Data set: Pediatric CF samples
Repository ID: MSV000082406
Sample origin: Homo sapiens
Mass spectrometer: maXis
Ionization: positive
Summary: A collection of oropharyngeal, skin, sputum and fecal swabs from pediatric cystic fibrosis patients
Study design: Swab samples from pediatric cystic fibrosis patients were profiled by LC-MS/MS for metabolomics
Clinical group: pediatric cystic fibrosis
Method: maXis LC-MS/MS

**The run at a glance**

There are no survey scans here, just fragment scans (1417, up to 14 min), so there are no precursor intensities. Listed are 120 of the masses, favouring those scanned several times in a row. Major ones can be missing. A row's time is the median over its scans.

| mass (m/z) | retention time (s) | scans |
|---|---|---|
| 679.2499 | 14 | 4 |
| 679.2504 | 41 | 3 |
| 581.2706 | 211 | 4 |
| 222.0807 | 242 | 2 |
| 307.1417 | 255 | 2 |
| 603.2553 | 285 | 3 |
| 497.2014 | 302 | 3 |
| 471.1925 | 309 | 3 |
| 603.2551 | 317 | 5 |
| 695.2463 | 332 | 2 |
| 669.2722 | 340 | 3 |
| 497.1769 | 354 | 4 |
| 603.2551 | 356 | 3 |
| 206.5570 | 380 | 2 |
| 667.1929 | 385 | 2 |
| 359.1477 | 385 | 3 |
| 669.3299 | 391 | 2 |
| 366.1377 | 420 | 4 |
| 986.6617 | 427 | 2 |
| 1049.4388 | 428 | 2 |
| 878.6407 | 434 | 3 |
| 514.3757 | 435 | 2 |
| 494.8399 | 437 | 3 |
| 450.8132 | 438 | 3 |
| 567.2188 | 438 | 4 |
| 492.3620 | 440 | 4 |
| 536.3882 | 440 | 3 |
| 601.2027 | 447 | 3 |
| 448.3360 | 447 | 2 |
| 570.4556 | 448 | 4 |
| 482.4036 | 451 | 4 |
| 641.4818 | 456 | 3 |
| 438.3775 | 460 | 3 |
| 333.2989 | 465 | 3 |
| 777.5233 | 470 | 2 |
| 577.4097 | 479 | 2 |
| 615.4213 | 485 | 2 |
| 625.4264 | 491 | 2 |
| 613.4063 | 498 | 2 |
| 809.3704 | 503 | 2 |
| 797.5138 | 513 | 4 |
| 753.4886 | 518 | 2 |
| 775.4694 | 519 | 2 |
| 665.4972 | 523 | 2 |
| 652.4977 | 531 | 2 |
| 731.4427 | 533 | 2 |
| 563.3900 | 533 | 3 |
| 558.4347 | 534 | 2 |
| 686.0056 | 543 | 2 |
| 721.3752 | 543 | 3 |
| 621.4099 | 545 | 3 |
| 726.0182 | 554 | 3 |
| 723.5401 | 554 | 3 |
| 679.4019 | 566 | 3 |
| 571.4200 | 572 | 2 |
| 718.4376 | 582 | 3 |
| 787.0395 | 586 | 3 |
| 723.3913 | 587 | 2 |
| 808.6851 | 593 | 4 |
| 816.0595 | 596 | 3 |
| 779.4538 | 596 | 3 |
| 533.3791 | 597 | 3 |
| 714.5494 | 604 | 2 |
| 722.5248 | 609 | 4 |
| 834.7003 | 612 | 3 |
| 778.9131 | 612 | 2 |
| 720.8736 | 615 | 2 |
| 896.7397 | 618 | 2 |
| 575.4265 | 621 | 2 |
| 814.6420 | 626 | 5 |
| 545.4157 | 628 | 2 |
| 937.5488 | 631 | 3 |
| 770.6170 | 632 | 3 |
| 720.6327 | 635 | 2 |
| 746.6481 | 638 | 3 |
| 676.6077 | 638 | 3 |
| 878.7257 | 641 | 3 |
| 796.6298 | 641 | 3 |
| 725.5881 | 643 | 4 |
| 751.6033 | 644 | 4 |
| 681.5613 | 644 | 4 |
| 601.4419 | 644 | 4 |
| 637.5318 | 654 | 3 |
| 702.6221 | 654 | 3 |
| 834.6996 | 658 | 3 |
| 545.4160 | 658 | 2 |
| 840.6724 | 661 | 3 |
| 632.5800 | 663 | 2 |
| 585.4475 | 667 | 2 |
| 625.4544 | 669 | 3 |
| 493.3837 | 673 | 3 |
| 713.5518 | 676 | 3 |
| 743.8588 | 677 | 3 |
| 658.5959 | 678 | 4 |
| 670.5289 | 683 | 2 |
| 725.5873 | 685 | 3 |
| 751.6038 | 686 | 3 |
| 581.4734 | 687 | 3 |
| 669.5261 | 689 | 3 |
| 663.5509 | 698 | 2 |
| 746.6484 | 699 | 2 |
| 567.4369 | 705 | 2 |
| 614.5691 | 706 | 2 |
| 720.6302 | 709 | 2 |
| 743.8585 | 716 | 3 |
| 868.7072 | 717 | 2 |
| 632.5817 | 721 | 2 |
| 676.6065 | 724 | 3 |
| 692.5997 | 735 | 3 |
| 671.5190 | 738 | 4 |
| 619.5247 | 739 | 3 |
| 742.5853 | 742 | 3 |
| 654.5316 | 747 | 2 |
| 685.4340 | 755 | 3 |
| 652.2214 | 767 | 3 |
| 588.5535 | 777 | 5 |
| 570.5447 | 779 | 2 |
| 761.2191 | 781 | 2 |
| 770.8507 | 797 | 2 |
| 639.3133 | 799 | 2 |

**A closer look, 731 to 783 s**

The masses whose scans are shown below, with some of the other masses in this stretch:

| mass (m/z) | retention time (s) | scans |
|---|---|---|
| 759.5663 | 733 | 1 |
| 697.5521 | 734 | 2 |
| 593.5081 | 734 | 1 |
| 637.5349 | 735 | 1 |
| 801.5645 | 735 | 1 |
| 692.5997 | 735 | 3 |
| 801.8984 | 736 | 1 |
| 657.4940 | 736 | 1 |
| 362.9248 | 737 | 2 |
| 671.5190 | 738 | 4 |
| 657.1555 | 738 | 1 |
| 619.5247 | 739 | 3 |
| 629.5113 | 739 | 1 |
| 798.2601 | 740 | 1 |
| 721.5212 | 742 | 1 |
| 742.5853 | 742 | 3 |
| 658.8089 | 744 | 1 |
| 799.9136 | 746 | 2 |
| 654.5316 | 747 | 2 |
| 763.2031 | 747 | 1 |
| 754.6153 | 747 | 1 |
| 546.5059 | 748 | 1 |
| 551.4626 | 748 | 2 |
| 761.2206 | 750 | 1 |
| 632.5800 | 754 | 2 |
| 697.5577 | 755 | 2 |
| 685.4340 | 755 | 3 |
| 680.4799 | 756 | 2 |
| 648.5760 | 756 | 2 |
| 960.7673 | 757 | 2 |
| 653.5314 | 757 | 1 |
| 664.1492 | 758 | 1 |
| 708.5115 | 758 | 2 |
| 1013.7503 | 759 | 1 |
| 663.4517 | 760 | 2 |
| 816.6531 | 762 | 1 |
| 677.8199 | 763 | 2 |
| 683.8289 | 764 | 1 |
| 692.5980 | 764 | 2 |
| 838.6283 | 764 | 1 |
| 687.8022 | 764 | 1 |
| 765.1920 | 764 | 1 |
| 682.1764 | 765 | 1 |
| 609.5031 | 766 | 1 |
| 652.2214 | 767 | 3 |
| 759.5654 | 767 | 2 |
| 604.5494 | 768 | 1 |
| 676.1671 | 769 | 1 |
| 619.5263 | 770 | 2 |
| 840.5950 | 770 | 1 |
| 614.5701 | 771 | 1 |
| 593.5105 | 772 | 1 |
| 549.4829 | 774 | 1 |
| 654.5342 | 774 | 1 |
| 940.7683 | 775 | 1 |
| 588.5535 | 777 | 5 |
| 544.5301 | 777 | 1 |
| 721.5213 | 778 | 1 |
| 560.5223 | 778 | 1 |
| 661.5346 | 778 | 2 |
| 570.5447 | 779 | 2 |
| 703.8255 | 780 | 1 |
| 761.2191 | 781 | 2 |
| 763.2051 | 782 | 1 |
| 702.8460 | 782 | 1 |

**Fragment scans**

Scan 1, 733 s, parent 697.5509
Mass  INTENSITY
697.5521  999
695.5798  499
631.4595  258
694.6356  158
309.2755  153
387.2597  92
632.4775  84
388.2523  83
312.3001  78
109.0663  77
Formula: undetermined. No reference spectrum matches.

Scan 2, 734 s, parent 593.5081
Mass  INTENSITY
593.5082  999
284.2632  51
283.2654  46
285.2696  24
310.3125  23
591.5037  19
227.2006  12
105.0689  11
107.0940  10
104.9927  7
Tentative composition C35H70NaO5+. This ion alone may not settle the call.

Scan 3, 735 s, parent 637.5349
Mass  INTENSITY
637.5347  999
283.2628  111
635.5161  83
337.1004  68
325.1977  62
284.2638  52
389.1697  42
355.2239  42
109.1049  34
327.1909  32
Tentative composition C39H73O6+. This scan alone may not settle the call.

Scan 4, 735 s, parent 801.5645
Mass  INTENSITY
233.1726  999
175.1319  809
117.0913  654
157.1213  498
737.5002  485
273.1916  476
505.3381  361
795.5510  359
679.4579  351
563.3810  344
Small ions: 117.0913 C6H13O2+. Formula: undetermined. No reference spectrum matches.

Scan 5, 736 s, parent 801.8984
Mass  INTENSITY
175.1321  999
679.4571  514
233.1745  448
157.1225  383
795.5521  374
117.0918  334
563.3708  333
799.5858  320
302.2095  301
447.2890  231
Small ions: 157.1225 C9H17O2+. Formula: undetermined. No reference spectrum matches.

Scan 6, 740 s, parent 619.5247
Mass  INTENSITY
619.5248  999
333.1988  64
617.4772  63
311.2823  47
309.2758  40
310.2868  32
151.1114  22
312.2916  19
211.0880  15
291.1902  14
Tentative composition C39H71O5+. This scan alone may not settle the call.

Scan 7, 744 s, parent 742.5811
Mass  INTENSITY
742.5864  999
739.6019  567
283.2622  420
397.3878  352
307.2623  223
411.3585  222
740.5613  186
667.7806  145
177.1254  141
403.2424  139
Formula: undetermined. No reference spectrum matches.

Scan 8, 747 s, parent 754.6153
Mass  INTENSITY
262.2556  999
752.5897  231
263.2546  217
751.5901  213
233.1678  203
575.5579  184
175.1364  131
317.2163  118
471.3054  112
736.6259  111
Tentative composition C44H84NO8+. This scan alone may not settle the call. Much of the strong signal is not assigned to this ion.

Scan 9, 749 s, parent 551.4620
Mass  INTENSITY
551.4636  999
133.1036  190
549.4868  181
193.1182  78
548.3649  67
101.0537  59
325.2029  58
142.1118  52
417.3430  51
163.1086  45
Tentative composition C32H64NaO5+. This ion alone may not settle the call.

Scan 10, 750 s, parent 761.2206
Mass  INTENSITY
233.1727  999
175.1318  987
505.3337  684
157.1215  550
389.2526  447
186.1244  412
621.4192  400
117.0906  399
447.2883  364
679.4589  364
Formula: undetermined. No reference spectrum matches.

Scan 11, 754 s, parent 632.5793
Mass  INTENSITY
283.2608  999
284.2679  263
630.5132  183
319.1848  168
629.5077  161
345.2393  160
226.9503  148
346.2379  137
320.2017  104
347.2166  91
Composition C37H78NO6+; not identified further. This scan alone may not settle the call.

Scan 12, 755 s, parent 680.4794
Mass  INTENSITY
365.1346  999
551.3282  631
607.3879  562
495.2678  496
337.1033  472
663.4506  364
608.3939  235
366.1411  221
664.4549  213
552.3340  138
Tentative composition C42H67NO4P+. This scan alone may not settle the call.

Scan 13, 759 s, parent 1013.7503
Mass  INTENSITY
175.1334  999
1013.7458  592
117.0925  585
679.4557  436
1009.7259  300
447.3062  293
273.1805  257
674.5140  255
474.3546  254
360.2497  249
Formula: undetermined. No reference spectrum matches.

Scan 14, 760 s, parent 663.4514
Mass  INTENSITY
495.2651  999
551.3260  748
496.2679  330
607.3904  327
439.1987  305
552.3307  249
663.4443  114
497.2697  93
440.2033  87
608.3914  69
[M+H]+, C42H63O4P, CC(C)(C)c1ccc(OP(=O)(Oc2ccc(C(C)(C)C)cc2C(C)(C)C)Oc2ccc(C(C)(C)C)cc2C(C)(C)C)c(C(C)(C)C)c1, Tris(2,4-di-tert-butylphenyl)phosphate [level 2] No standard was run, so an isomer is possible. Compound class: Organic acids and derivatives > Organic phosphoric acids and derivatives.
Annotated peaks: 495.2651: C30H40O4P+ (C12H24 lost); 551.3260: C34H48O4P+ (C8H16 lost); 607.3904: C38H56O4P+ (C4H8 lost); 663.4443: C42H64O4P+ (precursor)

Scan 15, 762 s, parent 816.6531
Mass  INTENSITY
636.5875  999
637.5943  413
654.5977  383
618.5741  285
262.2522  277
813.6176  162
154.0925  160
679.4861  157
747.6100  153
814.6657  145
Ion C46H90NO10+, likely [M+H]+ of C46H89NO10; structure open.

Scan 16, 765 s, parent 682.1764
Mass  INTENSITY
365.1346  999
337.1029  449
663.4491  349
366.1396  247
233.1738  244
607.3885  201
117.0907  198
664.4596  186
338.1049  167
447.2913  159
Small ions: 117.0907 C6H13O2+. Formula: undetermined. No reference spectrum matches.

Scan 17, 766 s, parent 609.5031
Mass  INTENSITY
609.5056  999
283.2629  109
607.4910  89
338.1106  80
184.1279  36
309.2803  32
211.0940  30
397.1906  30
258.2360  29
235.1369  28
Tentative composition C37H69O6+. This scan alone may not settle the call.

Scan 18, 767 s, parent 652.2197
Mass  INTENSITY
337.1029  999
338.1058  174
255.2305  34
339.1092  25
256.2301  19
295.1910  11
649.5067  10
Candidate ion formulas, none certain: C23H43NO18P+, score 0.13. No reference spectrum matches.

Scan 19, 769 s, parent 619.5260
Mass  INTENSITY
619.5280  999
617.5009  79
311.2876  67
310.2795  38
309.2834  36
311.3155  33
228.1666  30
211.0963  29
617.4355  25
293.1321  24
Tentative composition C39H71O5+. This scan alone may not settle the call.

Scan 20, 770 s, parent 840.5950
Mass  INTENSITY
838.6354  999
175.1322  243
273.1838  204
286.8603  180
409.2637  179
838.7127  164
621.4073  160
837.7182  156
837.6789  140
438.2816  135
Formula: undetermined. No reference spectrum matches.

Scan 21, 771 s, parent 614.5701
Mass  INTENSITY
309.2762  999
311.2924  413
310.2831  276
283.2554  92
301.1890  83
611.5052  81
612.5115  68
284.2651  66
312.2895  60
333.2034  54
Tentative composition C37H76NO5+.

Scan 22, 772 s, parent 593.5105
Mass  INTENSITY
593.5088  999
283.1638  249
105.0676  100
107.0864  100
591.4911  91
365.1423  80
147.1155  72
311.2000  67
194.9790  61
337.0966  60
Tentative composition C35H70NaO5+. This ion alone may not settle the call.

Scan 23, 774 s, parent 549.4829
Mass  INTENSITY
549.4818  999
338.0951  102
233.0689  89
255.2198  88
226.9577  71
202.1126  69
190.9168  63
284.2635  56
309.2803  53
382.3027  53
Tentative composition C33H66NaO4+. This ion alone may not settle the call.

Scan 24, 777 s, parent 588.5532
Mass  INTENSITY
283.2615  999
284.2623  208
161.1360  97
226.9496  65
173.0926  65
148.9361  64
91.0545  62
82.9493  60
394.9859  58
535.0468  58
Ion C35H74NO5+, likely [M+NH4]+ of C35H70O5; structure open. This scan alone may not settle the call.
Candidates for C35H70O5 [M+NH4]+, with the chance of each: 2-[2-(2-tridecoxyethoxy)ethoxy]ethyl hexadecanoate, CCCCCCCCCCCCCCCC(=O)OCCOCCOCCOCCCCCCCCCCCCC: 42%; none of these: 58%
Annotated peaks: 91.0545: C7H7+; 283.2615: C18H35O2+

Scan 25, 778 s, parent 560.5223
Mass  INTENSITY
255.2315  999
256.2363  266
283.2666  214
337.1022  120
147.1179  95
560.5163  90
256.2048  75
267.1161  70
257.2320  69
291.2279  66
Ion C33H70NO5+, likely [M+NH4]+ of C33H66O5; structure open. This scan alone may not settle the call.
Annotated peaks: 255.2315: C16H31O2+

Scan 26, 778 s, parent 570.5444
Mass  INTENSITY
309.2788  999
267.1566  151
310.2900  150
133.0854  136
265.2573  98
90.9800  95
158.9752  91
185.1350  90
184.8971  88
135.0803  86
Tentative composition C35H72NO4+. This scan alone may not settle the call.
Annotated peaks: 135.0803: C9H11O+; 309.2788: C20H37O2+

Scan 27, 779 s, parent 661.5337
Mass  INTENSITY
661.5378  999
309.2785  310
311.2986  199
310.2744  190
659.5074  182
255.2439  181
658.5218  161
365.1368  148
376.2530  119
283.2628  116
Tentative composition C39H74NaO6+. This scan alone may not settle the call.

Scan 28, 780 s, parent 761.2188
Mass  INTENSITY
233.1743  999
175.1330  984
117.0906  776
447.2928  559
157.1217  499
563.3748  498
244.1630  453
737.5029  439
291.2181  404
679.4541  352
Small ions: 117.0906 C6H13O2+. Formula: undetermined. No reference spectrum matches.

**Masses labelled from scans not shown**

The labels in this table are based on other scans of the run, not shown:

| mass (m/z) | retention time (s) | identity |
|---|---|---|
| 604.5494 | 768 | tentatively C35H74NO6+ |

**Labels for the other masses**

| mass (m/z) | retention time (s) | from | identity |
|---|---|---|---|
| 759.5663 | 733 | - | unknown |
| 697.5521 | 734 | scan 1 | unknown |
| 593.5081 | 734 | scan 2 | tentatively C35H70NaO5+ |
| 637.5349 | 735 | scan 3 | tentatively C39H73O6+ |
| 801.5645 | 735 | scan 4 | unknown |
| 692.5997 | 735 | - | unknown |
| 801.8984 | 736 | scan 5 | unknown |
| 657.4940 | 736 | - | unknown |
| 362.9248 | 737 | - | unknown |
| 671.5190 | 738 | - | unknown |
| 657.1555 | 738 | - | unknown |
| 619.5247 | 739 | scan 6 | tentatively C39H71O5+ |
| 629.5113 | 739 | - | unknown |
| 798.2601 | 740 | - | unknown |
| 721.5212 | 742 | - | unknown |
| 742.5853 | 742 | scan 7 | unknown |
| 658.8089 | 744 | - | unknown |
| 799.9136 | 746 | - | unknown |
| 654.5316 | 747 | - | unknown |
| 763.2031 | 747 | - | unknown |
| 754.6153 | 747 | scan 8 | tentatively C44H84NO8+ (the spectrum may be mixed) |
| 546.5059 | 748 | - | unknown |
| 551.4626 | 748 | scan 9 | tentatively C32H64NaO5+ |
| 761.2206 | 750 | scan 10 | unknown |
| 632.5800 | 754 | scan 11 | probably C37H78NO6+ |
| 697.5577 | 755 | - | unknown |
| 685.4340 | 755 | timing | probably [M+Na]+ of the molecule that gives 663.4517 (putatively Tris(2,4-di-tert-butylphenyl)phosphate), usually a lab contaminant |
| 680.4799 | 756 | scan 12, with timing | probably [M+NH4]+ of the molecule that gives 663.4517 (putatively Tris(2,4-di-tert-butylphenyl)phosphate), usually a lab contaminant |
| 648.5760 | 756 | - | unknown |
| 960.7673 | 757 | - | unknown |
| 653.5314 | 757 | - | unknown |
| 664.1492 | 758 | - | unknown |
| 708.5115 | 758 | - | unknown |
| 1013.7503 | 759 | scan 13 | unknown |
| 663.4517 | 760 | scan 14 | putatively Tris(2,4-di-tert-butylphenyl)phosphate, C42H63O4P [M+H]+, usually a lab contaminant |
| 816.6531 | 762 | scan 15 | probably C46H89NO10 [M+H]+ |
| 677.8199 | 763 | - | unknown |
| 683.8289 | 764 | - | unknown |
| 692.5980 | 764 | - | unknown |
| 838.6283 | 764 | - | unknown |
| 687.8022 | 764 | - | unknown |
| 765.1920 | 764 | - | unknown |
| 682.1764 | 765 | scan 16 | unknown |
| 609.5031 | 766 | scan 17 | tentatively C37H69O6+ |
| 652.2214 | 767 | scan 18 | unknown |
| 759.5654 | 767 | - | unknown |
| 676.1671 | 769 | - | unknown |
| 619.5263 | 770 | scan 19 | tentatively C39H71O5+ |
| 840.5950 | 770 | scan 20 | unknown |
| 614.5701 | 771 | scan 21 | tentatively C37H76NO5+ |
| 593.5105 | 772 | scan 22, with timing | probably [M+Na]+ of the molecule that gives 588.5535 (C35H70O5) |
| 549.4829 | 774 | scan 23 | tentatively C33H66NaO4+ |
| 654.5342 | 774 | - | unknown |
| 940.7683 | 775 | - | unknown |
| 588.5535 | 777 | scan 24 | probably C35H70O5 [M+NH4]+ |
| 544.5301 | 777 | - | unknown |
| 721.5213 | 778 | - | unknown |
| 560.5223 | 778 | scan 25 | probably C33H66O5 [M+NH4]+ |
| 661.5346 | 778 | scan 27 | tentatively C39H74NaO6+ |
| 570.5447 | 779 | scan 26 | tentatively C35H72NO4+ |
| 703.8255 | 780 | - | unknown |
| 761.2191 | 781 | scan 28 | unknown |
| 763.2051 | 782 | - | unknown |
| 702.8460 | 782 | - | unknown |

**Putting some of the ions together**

- At 760 s, 3 masses probably come from one molecule, putatively Tris(2,4-di-tert-butylphenyl)phosphate (C42H63O4P), usually a lab contaminant: 663.4517 [M+H]+, 685.4340 [M+Na]+ and 680.4799 [M+NH4]+.
- At 777 s, 2 masses probably come from one molecule, C35H70O5: 588.5535 [M+NH4]+ and 593.5105 [M+Na]+.